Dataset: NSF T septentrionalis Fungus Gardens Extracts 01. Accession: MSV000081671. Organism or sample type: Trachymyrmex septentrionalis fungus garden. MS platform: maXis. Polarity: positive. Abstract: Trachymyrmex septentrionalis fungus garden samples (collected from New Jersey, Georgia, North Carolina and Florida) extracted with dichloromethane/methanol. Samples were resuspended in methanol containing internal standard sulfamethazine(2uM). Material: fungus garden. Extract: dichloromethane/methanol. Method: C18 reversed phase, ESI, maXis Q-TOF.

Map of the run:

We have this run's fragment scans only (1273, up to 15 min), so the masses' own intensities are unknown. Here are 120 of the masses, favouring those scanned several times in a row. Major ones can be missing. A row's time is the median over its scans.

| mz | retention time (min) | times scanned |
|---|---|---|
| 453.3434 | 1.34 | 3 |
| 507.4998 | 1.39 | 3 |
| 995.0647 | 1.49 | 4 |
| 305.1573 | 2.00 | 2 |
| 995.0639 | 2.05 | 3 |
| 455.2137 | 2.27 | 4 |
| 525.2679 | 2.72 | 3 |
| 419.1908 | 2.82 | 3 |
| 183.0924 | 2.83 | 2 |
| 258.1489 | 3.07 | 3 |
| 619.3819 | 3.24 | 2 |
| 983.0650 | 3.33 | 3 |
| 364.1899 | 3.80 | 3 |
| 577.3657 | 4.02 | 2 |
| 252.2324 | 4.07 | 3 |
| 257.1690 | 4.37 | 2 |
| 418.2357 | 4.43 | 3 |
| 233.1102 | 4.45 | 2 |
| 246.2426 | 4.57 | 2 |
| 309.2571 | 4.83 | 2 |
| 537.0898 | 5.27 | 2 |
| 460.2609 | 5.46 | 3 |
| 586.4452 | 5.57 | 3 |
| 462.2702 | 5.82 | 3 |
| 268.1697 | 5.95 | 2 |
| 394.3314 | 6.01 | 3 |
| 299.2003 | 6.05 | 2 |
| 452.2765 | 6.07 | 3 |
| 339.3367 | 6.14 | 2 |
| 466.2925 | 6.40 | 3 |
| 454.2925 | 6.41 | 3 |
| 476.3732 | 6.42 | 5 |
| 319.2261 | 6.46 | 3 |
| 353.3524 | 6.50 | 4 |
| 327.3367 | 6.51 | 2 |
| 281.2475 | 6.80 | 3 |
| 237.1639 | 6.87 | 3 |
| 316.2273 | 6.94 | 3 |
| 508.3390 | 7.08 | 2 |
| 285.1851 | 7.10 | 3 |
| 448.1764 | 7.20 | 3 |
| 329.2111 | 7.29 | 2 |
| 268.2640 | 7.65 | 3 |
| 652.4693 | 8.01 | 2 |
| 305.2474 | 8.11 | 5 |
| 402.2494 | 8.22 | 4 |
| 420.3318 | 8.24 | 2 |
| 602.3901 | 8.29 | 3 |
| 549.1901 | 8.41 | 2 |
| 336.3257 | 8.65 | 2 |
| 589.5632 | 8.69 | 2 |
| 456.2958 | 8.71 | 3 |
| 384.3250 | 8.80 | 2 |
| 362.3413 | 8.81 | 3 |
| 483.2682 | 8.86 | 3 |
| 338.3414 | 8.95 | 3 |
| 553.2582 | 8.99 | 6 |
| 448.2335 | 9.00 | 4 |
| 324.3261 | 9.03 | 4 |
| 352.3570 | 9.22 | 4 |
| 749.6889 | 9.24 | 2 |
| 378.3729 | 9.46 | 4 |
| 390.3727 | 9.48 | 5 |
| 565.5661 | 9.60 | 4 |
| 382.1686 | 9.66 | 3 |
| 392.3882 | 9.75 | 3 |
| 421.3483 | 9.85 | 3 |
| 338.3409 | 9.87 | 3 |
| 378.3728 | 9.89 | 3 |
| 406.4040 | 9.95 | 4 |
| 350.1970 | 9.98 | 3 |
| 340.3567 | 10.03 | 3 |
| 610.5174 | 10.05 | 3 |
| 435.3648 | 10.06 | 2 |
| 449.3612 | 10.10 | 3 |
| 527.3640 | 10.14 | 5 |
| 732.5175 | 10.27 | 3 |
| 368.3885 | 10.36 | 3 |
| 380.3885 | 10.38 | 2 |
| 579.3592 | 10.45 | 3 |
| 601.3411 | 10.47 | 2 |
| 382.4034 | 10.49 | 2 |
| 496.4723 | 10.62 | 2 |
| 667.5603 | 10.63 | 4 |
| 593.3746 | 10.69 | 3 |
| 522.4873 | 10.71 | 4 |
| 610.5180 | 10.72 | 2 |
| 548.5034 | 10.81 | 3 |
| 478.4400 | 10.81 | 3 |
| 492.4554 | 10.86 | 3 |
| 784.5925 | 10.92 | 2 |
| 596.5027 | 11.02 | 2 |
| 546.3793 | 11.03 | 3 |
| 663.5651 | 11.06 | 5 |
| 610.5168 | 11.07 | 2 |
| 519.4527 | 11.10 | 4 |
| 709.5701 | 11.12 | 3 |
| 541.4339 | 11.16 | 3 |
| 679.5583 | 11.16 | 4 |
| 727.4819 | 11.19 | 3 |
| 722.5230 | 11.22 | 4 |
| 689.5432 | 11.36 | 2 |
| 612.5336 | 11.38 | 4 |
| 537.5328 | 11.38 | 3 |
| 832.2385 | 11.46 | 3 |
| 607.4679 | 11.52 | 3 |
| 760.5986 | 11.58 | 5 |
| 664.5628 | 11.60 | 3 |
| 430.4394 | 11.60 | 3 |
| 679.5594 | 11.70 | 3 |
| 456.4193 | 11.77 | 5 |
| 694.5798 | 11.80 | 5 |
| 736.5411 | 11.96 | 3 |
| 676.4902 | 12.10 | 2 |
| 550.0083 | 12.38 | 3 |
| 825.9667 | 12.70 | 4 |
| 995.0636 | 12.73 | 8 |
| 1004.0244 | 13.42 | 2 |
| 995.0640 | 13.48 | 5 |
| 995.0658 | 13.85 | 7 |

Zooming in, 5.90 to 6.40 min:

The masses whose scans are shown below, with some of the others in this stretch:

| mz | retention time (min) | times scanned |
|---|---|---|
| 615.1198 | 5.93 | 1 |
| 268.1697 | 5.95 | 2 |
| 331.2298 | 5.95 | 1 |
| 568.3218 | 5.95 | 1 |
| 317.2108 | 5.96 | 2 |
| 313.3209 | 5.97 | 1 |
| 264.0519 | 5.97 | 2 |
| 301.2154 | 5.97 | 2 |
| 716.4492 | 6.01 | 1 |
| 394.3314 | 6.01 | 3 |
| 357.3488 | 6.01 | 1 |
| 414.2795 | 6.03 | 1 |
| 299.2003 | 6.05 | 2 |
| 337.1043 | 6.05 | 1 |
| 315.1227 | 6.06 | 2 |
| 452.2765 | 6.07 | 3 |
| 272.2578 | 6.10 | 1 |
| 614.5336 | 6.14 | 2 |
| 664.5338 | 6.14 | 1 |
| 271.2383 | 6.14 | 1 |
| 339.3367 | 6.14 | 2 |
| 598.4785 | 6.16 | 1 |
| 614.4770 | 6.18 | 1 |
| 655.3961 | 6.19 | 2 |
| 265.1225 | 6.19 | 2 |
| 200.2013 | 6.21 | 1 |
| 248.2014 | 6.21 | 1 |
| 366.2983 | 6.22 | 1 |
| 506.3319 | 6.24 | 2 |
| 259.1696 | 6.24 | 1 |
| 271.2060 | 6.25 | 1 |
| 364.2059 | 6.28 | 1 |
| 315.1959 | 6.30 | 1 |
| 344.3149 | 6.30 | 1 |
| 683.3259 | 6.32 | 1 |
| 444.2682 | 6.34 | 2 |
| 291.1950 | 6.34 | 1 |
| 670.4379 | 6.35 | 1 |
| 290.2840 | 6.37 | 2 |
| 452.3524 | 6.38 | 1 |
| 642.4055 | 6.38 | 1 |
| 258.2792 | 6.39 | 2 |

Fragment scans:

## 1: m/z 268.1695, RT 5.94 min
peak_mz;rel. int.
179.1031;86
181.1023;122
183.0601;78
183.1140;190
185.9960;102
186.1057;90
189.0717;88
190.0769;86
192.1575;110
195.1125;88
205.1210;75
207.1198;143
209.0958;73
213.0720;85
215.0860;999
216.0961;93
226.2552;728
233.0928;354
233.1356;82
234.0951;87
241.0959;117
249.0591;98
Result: Ion formula probably C18H22NO+. The call may need more than this one scan. Some main peaks are unassigned, so the spectrum may be mixed.

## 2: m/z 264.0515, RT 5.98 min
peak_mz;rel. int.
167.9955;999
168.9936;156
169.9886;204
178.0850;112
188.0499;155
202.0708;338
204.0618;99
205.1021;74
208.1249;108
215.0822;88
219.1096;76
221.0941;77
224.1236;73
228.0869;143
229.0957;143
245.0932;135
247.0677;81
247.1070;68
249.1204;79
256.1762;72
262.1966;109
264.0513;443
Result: Ion formula probably C13H14NOS2+. This scan alone may not settle the call. Some main peaks are unassigned, so the spectrum may be mixed.

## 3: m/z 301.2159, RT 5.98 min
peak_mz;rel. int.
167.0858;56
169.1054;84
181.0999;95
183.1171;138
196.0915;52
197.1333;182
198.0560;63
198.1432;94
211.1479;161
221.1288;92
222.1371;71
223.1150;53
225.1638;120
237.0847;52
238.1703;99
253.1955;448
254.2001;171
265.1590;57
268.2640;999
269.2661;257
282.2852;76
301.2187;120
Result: Ion formula probably C20H29O2+. Some main peaks are unassigned, so the spectrum may be mixed.

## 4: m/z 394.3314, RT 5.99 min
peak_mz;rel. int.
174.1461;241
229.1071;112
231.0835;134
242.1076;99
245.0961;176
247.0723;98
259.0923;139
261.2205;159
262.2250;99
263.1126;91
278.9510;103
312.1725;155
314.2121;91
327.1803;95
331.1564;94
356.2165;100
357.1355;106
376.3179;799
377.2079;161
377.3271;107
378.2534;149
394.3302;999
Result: Ion formula probably C24H44NO3+.

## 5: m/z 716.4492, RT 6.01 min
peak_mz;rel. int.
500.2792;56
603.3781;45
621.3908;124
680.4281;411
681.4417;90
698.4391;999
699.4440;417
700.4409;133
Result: Mass differences fit H2O to 698.4391, 2 H2O to 680.4281.

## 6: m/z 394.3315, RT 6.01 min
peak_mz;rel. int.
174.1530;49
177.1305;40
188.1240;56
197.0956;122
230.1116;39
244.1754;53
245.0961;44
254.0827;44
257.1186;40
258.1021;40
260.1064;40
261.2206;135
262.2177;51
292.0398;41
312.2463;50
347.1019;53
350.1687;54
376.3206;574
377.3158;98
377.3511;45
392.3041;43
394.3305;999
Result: The ion is C24H44NO3+.
Fragment ions: 261.2206 = C18H29O+; 376.3206 = C24H42NO2+; 394.3305 = precursor

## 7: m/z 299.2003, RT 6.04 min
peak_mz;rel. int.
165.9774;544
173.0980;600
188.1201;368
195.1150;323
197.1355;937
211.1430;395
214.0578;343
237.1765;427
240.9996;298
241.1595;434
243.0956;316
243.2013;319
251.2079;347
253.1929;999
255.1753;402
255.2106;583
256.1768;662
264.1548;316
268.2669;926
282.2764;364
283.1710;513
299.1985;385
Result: Ion formula probably C20H27O2+. Some main peaks are unassigned, so the spectrum may be mixed.

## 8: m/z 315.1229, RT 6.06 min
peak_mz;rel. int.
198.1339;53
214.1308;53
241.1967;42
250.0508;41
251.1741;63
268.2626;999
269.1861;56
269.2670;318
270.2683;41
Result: Ion formula probably C18H19O5+. This scan alone may not settle the call. Some main peaks are unassigned, so the spectrum may be mixed.

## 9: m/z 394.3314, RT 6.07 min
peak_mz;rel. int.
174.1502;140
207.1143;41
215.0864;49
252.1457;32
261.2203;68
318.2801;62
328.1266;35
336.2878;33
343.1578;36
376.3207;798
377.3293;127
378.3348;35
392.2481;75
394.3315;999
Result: The ion is C24H44NO3+.
Fragment ions: 261.2203 = C18H29O+; 318.2801 = C21H36NO+; 336.2878 = C21H38NO2+; 376.3207 = C24H42NO2+; 377.3293 = C24H43NO2+•; 394.3315 = precursor

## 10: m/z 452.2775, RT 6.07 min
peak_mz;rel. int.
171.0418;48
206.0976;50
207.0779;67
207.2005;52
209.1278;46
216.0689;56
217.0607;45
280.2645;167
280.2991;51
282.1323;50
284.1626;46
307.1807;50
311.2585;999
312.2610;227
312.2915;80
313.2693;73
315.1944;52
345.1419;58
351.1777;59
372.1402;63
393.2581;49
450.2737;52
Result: Fragments are those of a lysophosphatidylethanolamine. Mass fits LPE 16:1, C21H42NO7P, as [M+H]+.
Fragment ions: 171.0418 = C4H12O5P+; 207.0779 = C8H16O4P+; 280.2645 = C18H34NO+; 280.2991 = C19H38N+; 284.1626 = C11H27NO5P+; 311.2585 = C19H35O3+; 315.1944 = C20H27O3+

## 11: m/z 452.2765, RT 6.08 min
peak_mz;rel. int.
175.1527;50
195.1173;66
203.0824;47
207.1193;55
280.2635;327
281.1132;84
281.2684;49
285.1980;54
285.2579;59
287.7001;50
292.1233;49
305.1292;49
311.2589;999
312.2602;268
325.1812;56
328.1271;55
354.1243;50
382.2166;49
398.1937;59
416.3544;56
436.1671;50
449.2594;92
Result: Lipid: LPE 16:1 (C21H42NO7P, [M+H]+). The chain is known only by its carbons and double bonds.
Fragment ions: 195.1173 = C15H15+; 203.0824 = C9H16O3P+; 280.2635 = C18H34NO+; 311.2589 = C19H35O3+

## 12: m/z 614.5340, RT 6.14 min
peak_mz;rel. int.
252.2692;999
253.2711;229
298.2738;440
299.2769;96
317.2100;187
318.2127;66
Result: Candidate ion formulas, none certain: C36H72NO6+, score 0.76. If right, neutral C36H68O6, [M+NH4]+. If C36H72NO6+: assigned product ions: 317.2100 C20H29O3+, 298.2738 C18H36NO2+, 252.2692 C17H34N+.

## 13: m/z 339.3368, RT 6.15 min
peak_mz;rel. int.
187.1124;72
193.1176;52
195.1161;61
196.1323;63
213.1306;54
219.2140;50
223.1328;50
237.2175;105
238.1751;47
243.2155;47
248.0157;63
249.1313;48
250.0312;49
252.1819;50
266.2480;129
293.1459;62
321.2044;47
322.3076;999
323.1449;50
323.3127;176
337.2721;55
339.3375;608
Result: The ion is C21H43N2O+.

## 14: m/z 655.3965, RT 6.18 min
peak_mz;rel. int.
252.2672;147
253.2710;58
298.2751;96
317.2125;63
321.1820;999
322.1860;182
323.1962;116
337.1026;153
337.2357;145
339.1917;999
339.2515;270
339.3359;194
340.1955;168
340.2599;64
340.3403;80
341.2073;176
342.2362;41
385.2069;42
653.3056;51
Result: Ion formula probably C40H56NaO6+. This scan alone may not settle the call.
Fragment ions: 321.1820 = C20H26NaO2+; 339.1917 = C20H28NaO3+; 341.2073 = C20H30NaO3+

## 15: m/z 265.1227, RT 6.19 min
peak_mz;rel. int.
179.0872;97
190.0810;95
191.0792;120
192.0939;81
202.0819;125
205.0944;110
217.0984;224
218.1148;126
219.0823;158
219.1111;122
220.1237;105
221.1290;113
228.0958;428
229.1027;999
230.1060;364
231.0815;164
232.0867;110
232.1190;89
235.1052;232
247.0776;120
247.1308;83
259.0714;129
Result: Ion formula probably C18H17O2+. This scan alone may not settle the call. Some main peaks are unassigned, so the spectrum may be mixed.

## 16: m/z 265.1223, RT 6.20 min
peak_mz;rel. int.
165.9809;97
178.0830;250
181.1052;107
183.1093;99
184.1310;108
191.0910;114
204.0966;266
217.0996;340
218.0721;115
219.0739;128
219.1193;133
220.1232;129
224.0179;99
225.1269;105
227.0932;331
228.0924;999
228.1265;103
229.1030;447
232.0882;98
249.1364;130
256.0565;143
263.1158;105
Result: Ion formula probably C18H17O2+.

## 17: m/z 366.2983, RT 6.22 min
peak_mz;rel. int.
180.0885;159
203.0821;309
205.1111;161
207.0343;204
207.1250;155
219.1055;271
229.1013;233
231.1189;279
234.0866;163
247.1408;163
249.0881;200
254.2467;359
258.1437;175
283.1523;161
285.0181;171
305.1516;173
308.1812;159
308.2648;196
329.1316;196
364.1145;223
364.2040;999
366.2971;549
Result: Ion formula probably C20H41NNaO3+. Another ion of the same compound would help confirm this. Some main peaks are unassigned, so the spectrum may be mixed.

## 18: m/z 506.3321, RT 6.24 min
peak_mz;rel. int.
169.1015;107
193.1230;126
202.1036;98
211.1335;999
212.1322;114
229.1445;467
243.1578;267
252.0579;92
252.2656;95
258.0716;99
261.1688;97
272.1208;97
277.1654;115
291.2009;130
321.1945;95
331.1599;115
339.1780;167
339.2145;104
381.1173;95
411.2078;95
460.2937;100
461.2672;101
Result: Ion formula probably C25H48NO9+.
Fragment ions: 169.1015 = C13H13+; 193.1230 = C12H17O2+; 211.1335 = C12H19O3+; 243.1578 = C13H23O4+; 261.1688 = C13H25O5+; 277.1654 = C13H25O6+

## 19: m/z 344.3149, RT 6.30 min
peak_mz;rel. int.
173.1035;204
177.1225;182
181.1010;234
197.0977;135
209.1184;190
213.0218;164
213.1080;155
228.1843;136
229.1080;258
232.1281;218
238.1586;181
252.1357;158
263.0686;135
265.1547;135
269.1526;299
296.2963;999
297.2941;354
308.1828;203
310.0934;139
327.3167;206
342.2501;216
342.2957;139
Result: Ion formula probably C20H42NO3+. Some main peaks are unassigned, so the spectrum may be mixed.

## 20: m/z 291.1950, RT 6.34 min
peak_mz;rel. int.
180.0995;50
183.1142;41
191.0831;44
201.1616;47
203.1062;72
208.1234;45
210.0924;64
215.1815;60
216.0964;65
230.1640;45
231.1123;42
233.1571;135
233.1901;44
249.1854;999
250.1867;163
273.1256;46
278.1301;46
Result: The ion is C18H27O3+.
Possible structures for C18H26O3 [M+H]+ (probability): Inocoterone acetate, CCC1=C2CCC3(C)C(OC(C)=O)CCC3C2CCC1=O 12%; not listed 88%
Fragment ions: 203.1062 = C13H15O2+; 233.1901 = C16H25O+; 249.1854 = C16H25O2+

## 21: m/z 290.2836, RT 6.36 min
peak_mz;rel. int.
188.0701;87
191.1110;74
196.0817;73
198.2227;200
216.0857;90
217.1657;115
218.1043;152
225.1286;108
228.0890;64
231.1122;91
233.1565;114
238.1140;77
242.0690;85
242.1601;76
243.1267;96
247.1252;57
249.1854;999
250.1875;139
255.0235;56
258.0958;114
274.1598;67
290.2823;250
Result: The ion is C20H36N+. This scan alone may not settle the call. Some main peaks are unassigned, so the spectrum may be mixed.

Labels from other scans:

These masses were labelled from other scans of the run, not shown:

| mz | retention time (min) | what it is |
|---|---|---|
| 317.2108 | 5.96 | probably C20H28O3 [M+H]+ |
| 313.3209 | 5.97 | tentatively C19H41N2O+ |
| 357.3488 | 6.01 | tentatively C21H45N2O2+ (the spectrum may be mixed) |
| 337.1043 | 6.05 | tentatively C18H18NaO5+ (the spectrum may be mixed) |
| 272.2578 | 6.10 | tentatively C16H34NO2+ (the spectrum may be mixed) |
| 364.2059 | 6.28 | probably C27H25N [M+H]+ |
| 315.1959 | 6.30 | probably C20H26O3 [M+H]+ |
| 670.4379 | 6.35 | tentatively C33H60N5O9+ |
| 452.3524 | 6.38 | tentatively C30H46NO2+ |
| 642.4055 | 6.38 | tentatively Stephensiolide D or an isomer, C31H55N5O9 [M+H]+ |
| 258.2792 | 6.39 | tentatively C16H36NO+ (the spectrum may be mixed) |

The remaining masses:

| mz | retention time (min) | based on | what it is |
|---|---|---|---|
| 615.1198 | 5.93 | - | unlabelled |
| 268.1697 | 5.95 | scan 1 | tentatively C18H22NO+ (the spectrum may be mixed) |
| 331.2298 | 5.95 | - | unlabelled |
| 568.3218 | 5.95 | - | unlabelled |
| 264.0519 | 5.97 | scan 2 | tentatively C13H14NOS2+ (the spectrum may be mixed) |
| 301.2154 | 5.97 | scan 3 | tentatively C20H29O2+ (the spectrum may be mixed) |
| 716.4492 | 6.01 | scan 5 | unlabelled |
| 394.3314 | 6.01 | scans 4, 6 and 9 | tentatively C24H44NO3+ |
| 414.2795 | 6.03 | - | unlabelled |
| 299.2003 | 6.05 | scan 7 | tentatively C20H27O2+ (the spectrum may be mixed) |
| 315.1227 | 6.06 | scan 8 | tentatively C18H19O5+ (the spectrum may be mixed) |
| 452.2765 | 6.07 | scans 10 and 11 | LPE 16:1, C21H42NO7P [M+H]+ |
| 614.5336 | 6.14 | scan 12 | unlabelled |
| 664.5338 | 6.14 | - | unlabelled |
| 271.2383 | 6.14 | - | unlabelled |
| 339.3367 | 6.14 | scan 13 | probably C21H43N2O+ |
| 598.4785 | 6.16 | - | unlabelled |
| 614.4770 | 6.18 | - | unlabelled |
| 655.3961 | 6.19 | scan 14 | tentatively C40H56NaO6+ |
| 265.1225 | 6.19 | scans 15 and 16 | tentatively C18H17O2+ (the spectrum may be mixed) |
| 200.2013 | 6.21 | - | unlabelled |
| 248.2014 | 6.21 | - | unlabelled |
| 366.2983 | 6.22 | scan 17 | tentatively C20H41NNaO3+ (the spectrum may be mixed) |
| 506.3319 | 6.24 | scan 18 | tentatively C25H48NO9+ |
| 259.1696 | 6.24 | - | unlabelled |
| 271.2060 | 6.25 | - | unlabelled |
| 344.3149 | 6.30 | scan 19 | tentatively C20H42NO3+ (the spectrum may be mixed) |
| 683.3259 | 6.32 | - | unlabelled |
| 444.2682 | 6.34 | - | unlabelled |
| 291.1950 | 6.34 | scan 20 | C18H27O3+ |
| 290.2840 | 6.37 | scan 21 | probably C20H36N+ (the spectrum may be mixed) |